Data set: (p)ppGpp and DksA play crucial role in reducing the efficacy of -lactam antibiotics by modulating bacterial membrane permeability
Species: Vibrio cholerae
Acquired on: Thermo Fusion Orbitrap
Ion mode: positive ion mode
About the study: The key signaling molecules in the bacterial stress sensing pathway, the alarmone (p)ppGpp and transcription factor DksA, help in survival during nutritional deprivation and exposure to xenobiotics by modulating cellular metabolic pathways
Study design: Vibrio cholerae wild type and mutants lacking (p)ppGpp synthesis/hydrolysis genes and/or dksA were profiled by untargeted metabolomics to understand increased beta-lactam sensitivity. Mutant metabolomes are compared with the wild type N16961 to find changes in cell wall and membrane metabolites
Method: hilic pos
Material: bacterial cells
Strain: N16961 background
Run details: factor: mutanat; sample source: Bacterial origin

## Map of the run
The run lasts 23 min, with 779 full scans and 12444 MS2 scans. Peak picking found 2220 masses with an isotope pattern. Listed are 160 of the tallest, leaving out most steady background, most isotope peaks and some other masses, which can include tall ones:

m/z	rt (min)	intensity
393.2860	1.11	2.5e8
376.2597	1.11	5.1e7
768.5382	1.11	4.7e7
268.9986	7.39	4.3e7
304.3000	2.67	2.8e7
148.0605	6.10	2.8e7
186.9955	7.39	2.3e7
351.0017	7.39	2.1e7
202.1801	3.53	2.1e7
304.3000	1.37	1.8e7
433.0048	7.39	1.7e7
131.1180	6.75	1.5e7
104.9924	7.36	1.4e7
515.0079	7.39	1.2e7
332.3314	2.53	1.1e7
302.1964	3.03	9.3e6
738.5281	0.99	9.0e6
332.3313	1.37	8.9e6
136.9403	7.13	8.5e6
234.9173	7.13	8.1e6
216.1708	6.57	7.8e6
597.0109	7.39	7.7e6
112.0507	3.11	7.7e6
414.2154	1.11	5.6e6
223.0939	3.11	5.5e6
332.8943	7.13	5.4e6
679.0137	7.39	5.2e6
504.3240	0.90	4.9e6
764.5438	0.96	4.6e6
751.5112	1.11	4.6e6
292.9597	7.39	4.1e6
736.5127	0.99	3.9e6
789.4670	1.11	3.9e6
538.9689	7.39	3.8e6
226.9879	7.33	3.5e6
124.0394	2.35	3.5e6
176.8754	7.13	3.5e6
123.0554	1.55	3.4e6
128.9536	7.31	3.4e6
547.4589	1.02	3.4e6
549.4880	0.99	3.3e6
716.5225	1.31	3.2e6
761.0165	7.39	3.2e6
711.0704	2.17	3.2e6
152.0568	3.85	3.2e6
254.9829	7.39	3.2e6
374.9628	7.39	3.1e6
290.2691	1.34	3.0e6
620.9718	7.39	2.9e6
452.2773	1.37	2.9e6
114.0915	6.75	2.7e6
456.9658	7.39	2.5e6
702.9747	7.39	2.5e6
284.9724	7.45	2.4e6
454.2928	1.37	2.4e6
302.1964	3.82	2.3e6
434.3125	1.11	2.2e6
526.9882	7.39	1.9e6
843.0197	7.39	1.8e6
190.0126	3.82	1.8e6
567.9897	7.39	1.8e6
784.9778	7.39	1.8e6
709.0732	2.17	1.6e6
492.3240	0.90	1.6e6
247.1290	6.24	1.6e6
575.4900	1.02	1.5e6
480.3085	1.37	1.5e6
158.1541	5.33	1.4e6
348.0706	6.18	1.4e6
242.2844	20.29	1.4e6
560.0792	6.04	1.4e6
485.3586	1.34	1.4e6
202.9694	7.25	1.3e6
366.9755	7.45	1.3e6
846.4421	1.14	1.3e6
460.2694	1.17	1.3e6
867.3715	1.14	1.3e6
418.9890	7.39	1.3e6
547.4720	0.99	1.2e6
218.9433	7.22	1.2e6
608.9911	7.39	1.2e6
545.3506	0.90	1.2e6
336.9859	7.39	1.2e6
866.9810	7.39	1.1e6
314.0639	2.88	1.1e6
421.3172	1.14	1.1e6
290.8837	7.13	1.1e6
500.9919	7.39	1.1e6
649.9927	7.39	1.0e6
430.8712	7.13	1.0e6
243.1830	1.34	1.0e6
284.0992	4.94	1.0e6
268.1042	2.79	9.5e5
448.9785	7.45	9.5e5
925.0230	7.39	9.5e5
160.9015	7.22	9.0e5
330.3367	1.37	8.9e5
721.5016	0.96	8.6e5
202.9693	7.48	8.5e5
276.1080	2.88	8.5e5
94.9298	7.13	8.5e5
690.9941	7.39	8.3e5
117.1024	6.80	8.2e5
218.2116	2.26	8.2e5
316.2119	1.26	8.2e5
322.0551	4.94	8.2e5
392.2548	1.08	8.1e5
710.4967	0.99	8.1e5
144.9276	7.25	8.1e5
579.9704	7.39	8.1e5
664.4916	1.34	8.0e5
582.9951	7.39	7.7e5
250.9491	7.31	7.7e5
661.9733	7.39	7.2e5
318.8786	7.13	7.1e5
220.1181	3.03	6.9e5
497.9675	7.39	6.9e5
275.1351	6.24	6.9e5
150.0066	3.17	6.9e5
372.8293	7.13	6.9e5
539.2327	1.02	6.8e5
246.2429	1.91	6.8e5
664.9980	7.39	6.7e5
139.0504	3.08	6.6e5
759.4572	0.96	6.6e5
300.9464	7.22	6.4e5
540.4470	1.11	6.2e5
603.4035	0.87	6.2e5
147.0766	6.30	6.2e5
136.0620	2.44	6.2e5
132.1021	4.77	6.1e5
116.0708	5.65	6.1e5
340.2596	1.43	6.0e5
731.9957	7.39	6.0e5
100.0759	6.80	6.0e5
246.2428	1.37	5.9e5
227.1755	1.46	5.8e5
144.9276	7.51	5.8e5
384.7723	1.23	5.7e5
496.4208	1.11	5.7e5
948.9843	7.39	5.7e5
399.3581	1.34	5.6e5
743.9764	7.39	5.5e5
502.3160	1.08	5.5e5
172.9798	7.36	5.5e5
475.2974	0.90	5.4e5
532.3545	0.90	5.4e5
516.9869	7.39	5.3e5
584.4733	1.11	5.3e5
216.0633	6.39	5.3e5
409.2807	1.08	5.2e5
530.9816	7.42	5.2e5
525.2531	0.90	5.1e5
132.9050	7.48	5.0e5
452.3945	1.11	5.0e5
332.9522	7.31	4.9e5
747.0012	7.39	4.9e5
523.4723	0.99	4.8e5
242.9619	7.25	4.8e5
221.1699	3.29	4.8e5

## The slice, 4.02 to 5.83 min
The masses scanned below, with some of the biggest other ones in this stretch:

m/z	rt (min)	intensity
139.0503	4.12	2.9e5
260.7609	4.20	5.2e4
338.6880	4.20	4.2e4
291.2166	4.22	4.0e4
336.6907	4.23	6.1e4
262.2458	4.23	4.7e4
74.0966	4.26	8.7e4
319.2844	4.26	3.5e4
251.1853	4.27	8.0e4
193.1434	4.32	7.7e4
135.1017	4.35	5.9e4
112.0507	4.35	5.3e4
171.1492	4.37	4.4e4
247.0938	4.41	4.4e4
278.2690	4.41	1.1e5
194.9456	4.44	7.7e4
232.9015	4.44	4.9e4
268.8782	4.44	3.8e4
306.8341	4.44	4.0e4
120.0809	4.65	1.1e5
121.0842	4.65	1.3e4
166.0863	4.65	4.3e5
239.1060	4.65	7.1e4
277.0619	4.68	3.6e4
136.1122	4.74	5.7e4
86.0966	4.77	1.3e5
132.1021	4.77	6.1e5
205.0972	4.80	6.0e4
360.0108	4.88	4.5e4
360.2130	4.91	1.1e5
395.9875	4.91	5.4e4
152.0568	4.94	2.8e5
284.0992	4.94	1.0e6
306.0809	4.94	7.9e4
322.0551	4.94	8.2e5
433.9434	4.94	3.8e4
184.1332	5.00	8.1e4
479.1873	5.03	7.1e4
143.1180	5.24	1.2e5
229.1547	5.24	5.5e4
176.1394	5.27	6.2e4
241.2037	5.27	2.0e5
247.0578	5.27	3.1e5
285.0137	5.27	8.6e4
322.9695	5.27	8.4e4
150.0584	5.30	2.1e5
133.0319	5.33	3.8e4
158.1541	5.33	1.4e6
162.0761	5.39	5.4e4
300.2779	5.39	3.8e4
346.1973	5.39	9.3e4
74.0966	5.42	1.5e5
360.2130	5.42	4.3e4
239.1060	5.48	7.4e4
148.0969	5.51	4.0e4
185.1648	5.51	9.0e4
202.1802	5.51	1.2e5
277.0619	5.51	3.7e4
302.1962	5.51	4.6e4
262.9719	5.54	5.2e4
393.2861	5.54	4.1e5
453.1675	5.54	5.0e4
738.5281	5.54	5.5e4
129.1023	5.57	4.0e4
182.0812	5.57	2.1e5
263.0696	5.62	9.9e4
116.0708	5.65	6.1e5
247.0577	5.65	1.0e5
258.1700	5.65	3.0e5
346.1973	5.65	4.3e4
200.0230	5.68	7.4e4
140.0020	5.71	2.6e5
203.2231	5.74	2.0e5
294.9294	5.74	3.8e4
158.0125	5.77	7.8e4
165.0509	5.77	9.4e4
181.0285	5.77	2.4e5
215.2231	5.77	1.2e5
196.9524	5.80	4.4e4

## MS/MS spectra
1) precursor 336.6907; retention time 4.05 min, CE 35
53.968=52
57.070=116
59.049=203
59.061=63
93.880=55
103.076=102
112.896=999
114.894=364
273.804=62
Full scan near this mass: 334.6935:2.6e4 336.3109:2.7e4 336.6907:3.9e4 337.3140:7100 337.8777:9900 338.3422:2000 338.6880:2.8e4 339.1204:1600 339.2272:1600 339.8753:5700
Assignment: Likely inorganic or metal-containing ion. Estimated probability 0.80.

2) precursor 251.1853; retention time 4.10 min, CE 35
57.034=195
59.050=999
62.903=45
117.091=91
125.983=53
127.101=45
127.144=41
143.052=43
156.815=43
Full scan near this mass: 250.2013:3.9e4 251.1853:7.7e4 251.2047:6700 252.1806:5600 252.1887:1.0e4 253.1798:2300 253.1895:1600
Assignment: Tentatively Tetrapropylene glycol, CC(O)COC(C)COC(C)COC(C)CO or a related isomer (C12H26O5, [M+H]+). Estimated probability 0.51. Class: Organooxygen compounds.
Ranked candidates for C12H26O5 [M+H]+: Tetrapropylene glycol, CC(O)COC(C)COC(C)COC(C)CO: 38%; CC(O)COCC(C)OC(C)COCC(C)O: 7%; 1-[2-[2-(2-hydroxypropoxy)propoxy]propoxy]propan-2-ol, CC(O)COCC(C)OCC(C)OCC(C)O: 6%; 3-[3-[3-(3-hydroxypropoxy)propoxy]propoxy]propan-1-ol, OCCCOCCCOCCCOCCCO: 4%; not listed: 45%
Assigned peaks: 117.091 C6H13O2+; 59.050 C3H7O+; 57.034 C3H5O+

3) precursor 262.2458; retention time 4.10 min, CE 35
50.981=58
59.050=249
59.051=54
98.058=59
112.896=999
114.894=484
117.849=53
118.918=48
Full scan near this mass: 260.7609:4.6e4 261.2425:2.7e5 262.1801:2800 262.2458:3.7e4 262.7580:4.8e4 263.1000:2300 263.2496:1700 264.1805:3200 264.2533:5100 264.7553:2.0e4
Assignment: The ion is C15H33O3+. The selected precursor is its M+1 isotope peak. The spectrum may be mixed.

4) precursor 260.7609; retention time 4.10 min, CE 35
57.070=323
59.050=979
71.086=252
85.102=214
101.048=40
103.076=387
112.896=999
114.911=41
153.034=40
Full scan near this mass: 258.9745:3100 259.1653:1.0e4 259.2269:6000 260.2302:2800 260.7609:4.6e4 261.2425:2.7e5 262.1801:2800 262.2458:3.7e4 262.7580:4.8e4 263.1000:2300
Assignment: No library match. No confident formula. The spectrum may be mixed.

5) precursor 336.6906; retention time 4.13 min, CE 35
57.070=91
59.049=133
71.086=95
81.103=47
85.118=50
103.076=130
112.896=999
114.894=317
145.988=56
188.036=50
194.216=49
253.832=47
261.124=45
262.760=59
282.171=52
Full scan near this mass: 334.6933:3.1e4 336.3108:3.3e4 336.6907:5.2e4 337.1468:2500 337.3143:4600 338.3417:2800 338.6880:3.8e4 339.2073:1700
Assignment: Likely inorganic or metal-containing ion. Estimated probability 0.80.

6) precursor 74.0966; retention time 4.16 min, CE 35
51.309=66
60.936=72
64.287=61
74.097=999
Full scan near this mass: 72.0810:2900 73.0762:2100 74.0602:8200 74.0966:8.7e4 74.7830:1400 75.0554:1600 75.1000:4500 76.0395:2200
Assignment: Tentative composition C4H12N+. A better scan would help confirm this.

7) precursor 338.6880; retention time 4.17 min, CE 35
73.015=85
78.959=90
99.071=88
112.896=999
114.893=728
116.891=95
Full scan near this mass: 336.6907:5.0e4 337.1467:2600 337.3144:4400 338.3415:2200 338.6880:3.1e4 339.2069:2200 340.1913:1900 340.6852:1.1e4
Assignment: Likely inorganic or metal-containing ion. A better scan would help confirm this. Estimated probability 0.78.

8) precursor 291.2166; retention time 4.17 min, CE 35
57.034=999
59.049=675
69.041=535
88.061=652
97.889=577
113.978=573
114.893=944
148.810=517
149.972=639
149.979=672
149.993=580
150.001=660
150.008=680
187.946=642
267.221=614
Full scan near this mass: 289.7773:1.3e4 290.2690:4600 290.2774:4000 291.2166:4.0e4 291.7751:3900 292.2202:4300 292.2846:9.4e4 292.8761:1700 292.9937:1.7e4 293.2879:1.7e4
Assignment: Tentative composition C15H31O5+. A better scan would help confirm this. Much of the strong signal is not assigned to this ion.

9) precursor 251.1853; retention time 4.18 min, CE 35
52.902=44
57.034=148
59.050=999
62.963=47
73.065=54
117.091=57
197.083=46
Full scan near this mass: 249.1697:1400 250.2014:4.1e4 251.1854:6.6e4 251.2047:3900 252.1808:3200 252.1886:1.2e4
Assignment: Tentatively Tetrapropylene glycol, CC(O)COC(C)COC(C)COC(C)CO or a related isomer (C12H26O5, [M+H]+). Estimated probability 0.51. Class: Organooxygen compounds.
Ranked candidates for C12H26O5 [M+H]+: Tetrapropylene glycol, CC(O)COC(C)COC(C)COC(C)CO: 38%; CC(O)COCC(C)OC(C)COCC(C)O: 7%; 1-[2-[2-(2-hydroxypropoxy)propoxy]propoxy]propan-2-ol, CC(O)COCC(C)OCC(C)OCC(C)O: 6%; 3-[3-[3-(3-hydroxypropoxy)propoxy]propoxy]propan-1-ol, OCCCOCCCOCCCOCCCO: 4%; not listed: 45%
Assigned peaks: 117.091 C6H13O2+; 73.065 C4H9O+; 59.050 C3H7O+; 57.034 C3H5O+

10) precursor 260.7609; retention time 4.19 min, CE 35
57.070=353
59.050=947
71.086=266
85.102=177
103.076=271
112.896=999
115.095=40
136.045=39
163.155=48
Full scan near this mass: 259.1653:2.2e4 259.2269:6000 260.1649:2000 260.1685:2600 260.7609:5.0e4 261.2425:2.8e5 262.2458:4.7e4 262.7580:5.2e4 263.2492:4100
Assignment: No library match. No confident formula. The spectrum may be mixed.

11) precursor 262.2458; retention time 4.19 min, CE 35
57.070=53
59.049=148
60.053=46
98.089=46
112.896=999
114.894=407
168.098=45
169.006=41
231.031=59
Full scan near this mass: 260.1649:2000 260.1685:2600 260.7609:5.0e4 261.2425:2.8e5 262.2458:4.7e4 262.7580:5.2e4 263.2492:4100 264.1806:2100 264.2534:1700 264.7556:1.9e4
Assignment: The ion is C15H33O3+. The selected precursor is its M+1 isotope peak. The spectrum may be mixed.

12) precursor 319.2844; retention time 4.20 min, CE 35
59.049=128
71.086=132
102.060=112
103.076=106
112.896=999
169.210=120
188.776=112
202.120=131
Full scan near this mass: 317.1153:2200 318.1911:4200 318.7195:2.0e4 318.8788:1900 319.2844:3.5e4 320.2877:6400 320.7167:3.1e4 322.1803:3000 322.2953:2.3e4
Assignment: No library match. No confident formula.

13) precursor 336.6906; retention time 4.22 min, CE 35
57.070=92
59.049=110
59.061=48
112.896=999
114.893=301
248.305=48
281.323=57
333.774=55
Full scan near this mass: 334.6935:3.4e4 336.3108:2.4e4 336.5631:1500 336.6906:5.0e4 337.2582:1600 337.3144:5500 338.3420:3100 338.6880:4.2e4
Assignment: Likely inorganic or metal-containing ion. Estimated probability 0.80.

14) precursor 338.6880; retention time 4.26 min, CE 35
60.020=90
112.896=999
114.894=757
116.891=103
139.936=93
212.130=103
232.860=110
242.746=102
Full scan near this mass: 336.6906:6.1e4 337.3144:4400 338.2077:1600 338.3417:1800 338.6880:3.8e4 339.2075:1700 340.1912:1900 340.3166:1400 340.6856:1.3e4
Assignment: Likely inorganic or metal-containing ion. A better scan would help confirm this. Estimated probability 0.78.

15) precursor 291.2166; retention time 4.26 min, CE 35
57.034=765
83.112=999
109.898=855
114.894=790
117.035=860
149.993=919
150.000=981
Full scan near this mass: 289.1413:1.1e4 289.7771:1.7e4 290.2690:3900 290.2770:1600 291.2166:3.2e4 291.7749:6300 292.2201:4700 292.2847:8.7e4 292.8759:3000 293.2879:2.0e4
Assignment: Tentative composition C15H31O5+. A better scan would help confirm this. Much of the strong signal is not assigned to this ion.

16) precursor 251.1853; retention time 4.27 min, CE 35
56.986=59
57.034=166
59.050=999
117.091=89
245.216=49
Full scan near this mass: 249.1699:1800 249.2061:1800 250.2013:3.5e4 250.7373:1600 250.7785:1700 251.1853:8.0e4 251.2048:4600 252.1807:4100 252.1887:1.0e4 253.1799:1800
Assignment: [M+H]+ of C12H26O5; best candidate, uncertain: Tetrapropylene glycol, CC(O)COC(C)COC(C)COC(C)CO. Estimated probability 0.52. Class: Organooxygen compounds.
Ranked candidates for C12H26O5 [M+H]+: Tetrapropylene glycol, CC(O)COC(C)COC(C)COC(C)CO: 52%; CC(O)COC(C)COCC(C)OCC(C)O: 6%; 1-[2-[2-(2-hydroxypropoxy)propoxy]propoxy]propan-2-ol, CC(O)COCC(C)OCC(C)OCC(C)O: 5%; CC(O)COCC(C)OC(C)COCC(C)O: 5%; 3-[3-[3-(3-hydroxypropoxy)propoxy]propoxy]propan-1-ol, OCCCOCCCOCCCOCCCO: 5%; not listed: 27%
Assigned peaks: 117.091 C6H13O2+; 59.050 C3H7O+; 57.034 C3H5O+

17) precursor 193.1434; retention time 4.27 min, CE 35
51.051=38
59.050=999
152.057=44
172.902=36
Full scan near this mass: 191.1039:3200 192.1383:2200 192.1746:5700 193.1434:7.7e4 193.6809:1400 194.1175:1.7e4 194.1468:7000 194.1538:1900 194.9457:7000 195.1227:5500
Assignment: Tentative composition C9H21O4+. Estimated probability 0.85.
Assigned peaks: 59.050 C3H7O+

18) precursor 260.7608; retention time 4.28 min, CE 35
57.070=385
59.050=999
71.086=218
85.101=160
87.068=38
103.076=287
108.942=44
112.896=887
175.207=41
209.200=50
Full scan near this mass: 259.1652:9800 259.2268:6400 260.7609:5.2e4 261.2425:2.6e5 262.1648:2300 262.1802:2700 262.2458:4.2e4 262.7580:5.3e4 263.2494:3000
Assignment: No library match. No confident formula. The spectrum may be mixed.

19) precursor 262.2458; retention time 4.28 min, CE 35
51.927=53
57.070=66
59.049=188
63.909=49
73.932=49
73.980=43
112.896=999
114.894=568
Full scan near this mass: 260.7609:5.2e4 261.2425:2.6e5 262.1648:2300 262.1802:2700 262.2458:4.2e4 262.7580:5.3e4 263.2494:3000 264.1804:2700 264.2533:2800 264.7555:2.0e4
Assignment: The ion is C15H33O3+. The selected precursor is its M+1 isotope peak. The spectrum may be mixed.

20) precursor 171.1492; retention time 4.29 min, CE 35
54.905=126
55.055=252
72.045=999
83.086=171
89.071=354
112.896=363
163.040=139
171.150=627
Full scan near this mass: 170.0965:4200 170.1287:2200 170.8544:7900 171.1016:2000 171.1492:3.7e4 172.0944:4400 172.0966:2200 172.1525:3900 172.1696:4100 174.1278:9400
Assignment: [M+H]+ of C9H18N2O; best candidate, uncertain: 3-Cyclohexyl-1,1-dimethylurea, CN(C)C(=O)NC1CCCCC1. Estimated probability 0.59.
Ranked candidates for C9H18N2O [M+H]+: 3-Cyclohexyl-1,1-dimethylurea, CN(C)C(=O)NC1CCCCC1: 59%; N,N,4,4,6-pentamethyl-5,6-dihydro-1,3-oxazin-2-amine, CC1CC(C)(C)N=C(N(C)C)O1: 5%; not listed: 36%
Assigned peaks: 171.150 C9H19N2O+ precursor; 89.071 C3H9N2O+; 83.086 C6H11+; 72.045 C3H6NO+; 55.055 C4H7+

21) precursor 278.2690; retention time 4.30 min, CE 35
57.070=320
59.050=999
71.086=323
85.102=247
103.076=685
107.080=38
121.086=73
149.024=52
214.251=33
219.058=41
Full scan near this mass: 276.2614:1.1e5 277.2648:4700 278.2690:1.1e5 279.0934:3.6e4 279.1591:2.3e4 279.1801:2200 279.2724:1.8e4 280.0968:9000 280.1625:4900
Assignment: Tentatively 1-[2-(2-methoxyethoxy)ethoxy]decane, CCCCCCCCCCOCCOCCOC or a related isomer (C15H32O3, [M+NH4]+). Estimated probability 0.52. Class: Organooxygen compounds.
Assigned peaks: 121.086 C5H13O3+; 103.076 C5H11O2+; 85.102 C6H13+; 71.086 C5H11+; 59.050 C3H7O+; 57.070 C4H9+

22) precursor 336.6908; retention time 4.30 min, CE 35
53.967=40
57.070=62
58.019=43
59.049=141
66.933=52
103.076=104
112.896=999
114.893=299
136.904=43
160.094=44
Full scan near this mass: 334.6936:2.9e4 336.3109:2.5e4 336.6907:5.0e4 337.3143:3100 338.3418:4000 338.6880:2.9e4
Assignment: Likely inorganic or metal-containing ion. Estimated probability 0.80.

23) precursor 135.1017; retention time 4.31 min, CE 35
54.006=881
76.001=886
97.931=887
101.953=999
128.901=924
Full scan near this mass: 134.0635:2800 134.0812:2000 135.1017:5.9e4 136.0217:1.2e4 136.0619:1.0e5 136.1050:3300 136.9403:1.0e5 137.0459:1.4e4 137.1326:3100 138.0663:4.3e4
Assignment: C6H15O3+; most likely C6H14O3 as [M+H]+. No structure assigned. Much of the strong signal is not assigned to this ion.

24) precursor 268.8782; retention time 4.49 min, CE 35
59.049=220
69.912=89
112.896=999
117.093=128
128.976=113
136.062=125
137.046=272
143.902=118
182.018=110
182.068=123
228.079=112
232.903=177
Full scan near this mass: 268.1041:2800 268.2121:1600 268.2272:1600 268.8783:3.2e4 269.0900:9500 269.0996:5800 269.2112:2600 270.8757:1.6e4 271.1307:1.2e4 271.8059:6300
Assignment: Likely inorganic or metal-containing ion. Estimated probability 0.80.

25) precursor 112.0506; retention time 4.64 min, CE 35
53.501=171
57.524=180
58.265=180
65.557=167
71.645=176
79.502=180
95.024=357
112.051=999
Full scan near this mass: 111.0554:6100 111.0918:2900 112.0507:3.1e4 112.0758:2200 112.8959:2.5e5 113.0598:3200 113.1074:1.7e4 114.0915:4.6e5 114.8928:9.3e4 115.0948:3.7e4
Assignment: The ion is C4H6N3O+. A better scan would help confirm this.

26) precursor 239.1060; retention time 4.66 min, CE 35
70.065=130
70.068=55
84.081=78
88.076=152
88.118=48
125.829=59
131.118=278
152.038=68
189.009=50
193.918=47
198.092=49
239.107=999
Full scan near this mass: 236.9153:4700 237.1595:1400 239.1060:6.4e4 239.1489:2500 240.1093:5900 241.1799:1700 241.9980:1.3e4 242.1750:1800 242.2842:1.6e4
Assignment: [M+H]+ of C8H18N2O4S; best candidate, uncertain: 4-(2-Hydroxyethyl)-1-piperazineethanesulfonic acid, O=S(=O)(O)CCN1CCN(CCO)CC1. Estimated probability 0.69. Class: Diazinanes.
Ranked candidates for C8H18N2O4S [M+H]+: 4-(2-Hydroxyethyl)-1-piperazineethanesulfonic acid, O=S(=O)(O)CCN1CCN(CCO)CC1: 69%; not listed: 31%
Assigned peaks: 239.107 C8H19N2O4S+ precursor; 152.038 C4H10NO3S+; 131.118 C6H15N2O+; 88.076 C4H10NO+; 84.081 C5H10N+; 70.065 C4H8N+

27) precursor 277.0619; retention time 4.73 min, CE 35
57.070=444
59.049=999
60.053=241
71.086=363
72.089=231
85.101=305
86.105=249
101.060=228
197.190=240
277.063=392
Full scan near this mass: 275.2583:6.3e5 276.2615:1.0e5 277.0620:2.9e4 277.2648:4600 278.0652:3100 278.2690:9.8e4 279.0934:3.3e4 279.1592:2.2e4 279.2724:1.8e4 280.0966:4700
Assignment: Appears at about the same time as scan 26, and the two masses fit one molecule, C8H18N2O4S, as [M+H]+ there and [M+K]+ here. [M+K]+ of C8H18N2O4S; best candidate, uncertain: 4-(2-Hydroxyethyl)-1-piperazineethanesulfonic acid, O=S(=O)(O)CCN1CCN(CCO)CC1. Estimated probability 0.63. Class: Diazinanes. Another ion of the same compound would help confirm this.
Assigned peaks: 277.063 C8H18KN2O4S+ precursor; 101.060 C5H9O2+; 85.101 C6H13+; 71.086 C5H11+; 59.049 C3H7O+; 57.070 C4H9+

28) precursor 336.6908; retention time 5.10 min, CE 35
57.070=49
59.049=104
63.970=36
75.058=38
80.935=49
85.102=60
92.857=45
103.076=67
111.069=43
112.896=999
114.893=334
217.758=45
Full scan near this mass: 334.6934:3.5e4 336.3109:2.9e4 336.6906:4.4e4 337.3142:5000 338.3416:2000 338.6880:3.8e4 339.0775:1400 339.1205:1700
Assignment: Likely inorganic or metal-containing ion. Estimated probability 0.80.

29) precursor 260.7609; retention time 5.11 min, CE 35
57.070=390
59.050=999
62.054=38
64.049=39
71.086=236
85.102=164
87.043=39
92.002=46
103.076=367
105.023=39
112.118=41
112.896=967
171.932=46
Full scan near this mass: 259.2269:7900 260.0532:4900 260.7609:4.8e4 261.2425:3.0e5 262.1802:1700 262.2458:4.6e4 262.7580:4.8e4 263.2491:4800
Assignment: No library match. No confident formula. The spectrum may be mixed.

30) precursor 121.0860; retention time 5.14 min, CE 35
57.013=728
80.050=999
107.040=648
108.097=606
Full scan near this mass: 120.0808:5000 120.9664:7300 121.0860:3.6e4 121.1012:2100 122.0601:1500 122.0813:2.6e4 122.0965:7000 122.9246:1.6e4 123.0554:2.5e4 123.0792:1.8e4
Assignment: C5H13O3+; most likely C5H12O3 as [M+H]+. No structure assigned. Much of the strong signal is not assigned to this ion.

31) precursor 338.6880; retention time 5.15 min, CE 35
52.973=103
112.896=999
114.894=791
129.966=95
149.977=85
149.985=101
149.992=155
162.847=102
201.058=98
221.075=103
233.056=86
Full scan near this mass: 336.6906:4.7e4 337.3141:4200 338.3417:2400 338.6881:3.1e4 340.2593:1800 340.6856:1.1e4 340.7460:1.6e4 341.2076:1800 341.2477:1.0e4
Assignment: Likely inorganic or metal-containing ion. Estimated probability 0.80.

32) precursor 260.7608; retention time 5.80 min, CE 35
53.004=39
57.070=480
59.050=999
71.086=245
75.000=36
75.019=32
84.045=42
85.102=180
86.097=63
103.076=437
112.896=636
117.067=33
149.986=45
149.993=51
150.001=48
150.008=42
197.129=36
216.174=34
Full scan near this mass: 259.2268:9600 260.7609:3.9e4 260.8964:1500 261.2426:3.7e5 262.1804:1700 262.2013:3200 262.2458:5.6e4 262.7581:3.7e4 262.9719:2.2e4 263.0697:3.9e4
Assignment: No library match. No confident formula. The spectrum may be mixed.

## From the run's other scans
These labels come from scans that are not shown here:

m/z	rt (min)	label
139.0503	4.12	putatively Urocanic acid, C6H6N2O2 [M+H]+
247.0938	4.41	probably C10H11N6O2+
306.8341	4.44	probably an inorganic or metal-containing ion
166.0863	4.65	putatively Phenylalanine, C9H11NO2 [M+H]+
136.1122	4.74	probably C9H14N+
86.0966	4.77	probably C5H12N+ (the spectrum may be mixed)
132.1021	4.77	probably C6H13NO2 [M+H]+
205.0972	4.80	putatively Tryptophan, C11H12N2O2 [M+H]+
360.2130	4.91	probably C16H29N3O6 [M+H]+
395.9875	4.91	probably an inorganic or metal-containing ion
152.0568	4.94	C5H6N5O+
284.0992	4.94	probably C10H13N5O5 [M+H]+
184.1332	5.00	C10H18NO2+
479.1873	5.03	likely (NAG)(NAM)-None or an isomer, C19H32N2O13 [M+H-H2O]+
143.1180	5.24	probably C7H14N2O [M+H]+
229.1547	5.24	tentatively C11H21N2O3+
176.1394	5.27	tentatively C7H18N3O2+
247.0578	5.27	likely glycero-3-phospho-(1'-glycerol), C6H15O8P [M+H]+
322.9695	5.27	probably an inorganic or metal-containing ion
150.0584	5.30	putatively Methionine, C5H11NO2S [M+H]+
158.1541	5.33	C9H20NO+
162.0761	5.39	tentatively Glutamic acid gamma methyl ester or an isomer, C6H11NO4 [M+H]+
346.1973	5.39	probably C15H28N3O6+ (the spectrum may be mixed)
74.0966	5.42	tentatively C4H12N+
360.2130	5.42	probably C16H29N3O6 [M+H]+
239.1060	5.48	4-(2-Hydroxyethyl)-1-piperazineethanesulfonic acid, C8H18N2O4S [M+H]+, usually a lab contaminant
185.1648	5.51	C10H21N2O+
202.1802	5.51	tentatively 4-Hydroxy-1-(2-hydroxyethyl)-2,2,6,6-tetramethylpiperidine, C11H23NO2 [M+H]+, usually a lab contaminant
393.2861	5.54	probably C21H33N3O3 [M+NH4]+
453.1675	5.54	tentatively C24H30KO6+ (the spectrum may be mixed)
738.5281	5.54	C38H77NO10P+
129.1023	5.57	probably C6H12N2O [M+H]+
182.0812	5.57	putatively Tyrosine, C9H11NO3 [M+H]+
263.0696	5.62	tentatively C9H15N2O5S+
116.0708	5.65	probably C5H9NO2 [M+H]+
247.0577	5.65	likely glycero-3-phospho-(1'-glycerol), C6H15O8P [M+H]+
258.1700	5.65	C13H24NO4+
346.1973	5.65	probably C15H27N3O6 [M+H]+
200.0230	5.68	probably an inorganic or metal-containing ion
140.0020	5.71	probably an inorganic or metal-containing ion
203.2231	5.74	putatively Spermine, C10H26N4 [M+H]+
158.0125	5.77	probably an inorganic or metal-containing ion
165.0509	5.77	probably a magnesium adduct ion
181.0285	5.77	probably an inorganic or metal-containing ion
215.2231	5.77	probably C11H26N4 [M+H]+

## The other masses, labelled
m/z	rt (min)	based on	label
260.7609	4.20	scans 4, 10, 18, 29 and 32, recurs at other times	unlabelled (perhaps background, or a peak's tail)
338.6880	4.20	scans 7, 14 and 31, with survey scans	probably an isotope peak of 336.6907
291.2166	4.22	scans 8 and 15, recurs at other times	tentatively C15H31O5+ (the spectrum may be mixed) (perhaps background, or a peak's tail)
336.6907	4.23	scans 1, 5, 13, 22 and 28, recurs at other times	probably an inorganic or metal-containing ion (perhaps background, or a peak's tail)
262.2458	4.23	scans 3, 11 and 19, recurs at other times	perhaps an isotope peak of C15H33O3+ (perhaps background, or a peak's tail)
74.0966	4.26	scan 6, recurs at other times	tentatively C4H12N+ (perhaps background, or a peak's tail)
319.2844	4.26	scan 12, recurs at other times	unlabelled (perhaps background, or a peak's tail)
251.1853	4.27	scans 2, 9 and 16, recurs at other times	tentatively Tetrapropylene glycol or an isomer, C12H26O5 [M+H]+, usually a lab contaminant (perhaps background, or a peak's tail)
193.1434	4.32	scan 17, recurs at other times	tentatively C9H21O4+ (perhaps background, or a peak's tail)
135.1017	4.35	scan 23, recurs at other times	probably C6H14O3 [M+H]+ (the spectrum may be mixed) (perhaps background, or a peak's tail)
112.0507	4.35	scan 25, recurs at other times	probably C4H6N3O+ (perhaps background, or a peak's tail)
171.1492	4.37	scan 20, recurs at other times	tentatively 3-Cyclohexyl-1,1-dimethylurea, C9H18N2O [M+H]+ (perhaps background, or a peak's tail)
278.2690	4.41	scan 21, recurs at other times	tentatively 1-[2-(2-methoxyethoxy)ethoxy]decane or an isomer, C15H32O3 [M+NH4]+, usually a lab contaminant (perhaps background, or a peak's tail)
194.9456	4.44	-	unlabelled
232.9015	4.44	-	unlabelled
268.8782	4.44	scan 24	probably an inorganic or metal-containing ion
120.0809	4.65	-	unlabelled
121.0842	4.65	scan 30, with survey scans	probably an isotope peak of 120.0809, and not the ion that its scan alone suggests
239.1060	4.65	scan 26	tentatively 4-(2-Hydroxyethyl)-1-piperazineethanesulfonic acid, C8H18N2O4S [M+H]+, usually a lab contaminant
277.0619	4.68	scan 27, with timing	probably [M+K]+ of the molecule that gives 239.1060 (C8H18N2O4S), usually a lab contaminant
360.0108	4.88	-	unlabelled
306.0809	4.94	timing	probably [M+Na]+ of the molecule that gives 284.0992 (C10H13N5O5)
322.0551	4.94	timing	probably [M+K]+ of the molecule that gives 284.0992 (C10H13N5O5)
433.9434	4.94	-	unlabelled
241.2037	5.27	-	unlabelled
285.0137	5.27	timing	probably [M+K]+ of the molecule that gives 247.0578 (likely glycero-3-phospho-(1'-glycerol))
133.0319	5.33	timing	probably [M+H-NH3]+ of the molecule that gives 150.0584 (putatively Methionine)
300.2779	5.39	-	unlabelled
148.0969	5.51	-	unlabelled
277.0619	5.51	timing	probably [M+K]+ of the molecule that gives 239.1060 (C8H18N2O4S), usually a lab contaminant
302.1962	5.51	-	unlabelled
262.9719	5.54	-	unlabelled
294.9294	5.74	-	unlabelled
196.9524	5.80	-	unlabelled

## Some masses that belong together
- At 4.65 min, 2 masses probably come from one molecule, tentatively 4-(2-Hydroxyethyl)-1-piperazineethanesulfonic acid (C8H18N2O4S), usually a lab contaminant: 239.1060 [M+H]+ and 277.0619 [M+K]+.
- At 4.94 min, 3 masses probably come from one molecule, C10H13N5O5: 284.0992 [M+H]+, 306.0809 [M+Na]+ and 322.0551 [M+K]+.
- At 5.27 min, 2 masses probably come from one molecule, likely glycero-3-phospho-(1'-glycerol) (C6H15O8P): 247.0578 [M+H]+ and 285.0137 [M+K]+.
- At 5.30 min, 2 masses probably come from one molecule, putatively Methionine (C5H11NO2S): 150.0584 [M+H]+ and 133.0319 [M+H-NH3]+.
- At 5.48 min, 2 masses probably come from one molecule, 4-(2-Hydroxyethyl)-1-piperazineethanesulfonic acid (C8H18N2O4S), usually a lab contaminant: 239.1060 [M+H]+ and 277.0619 [M+K]+.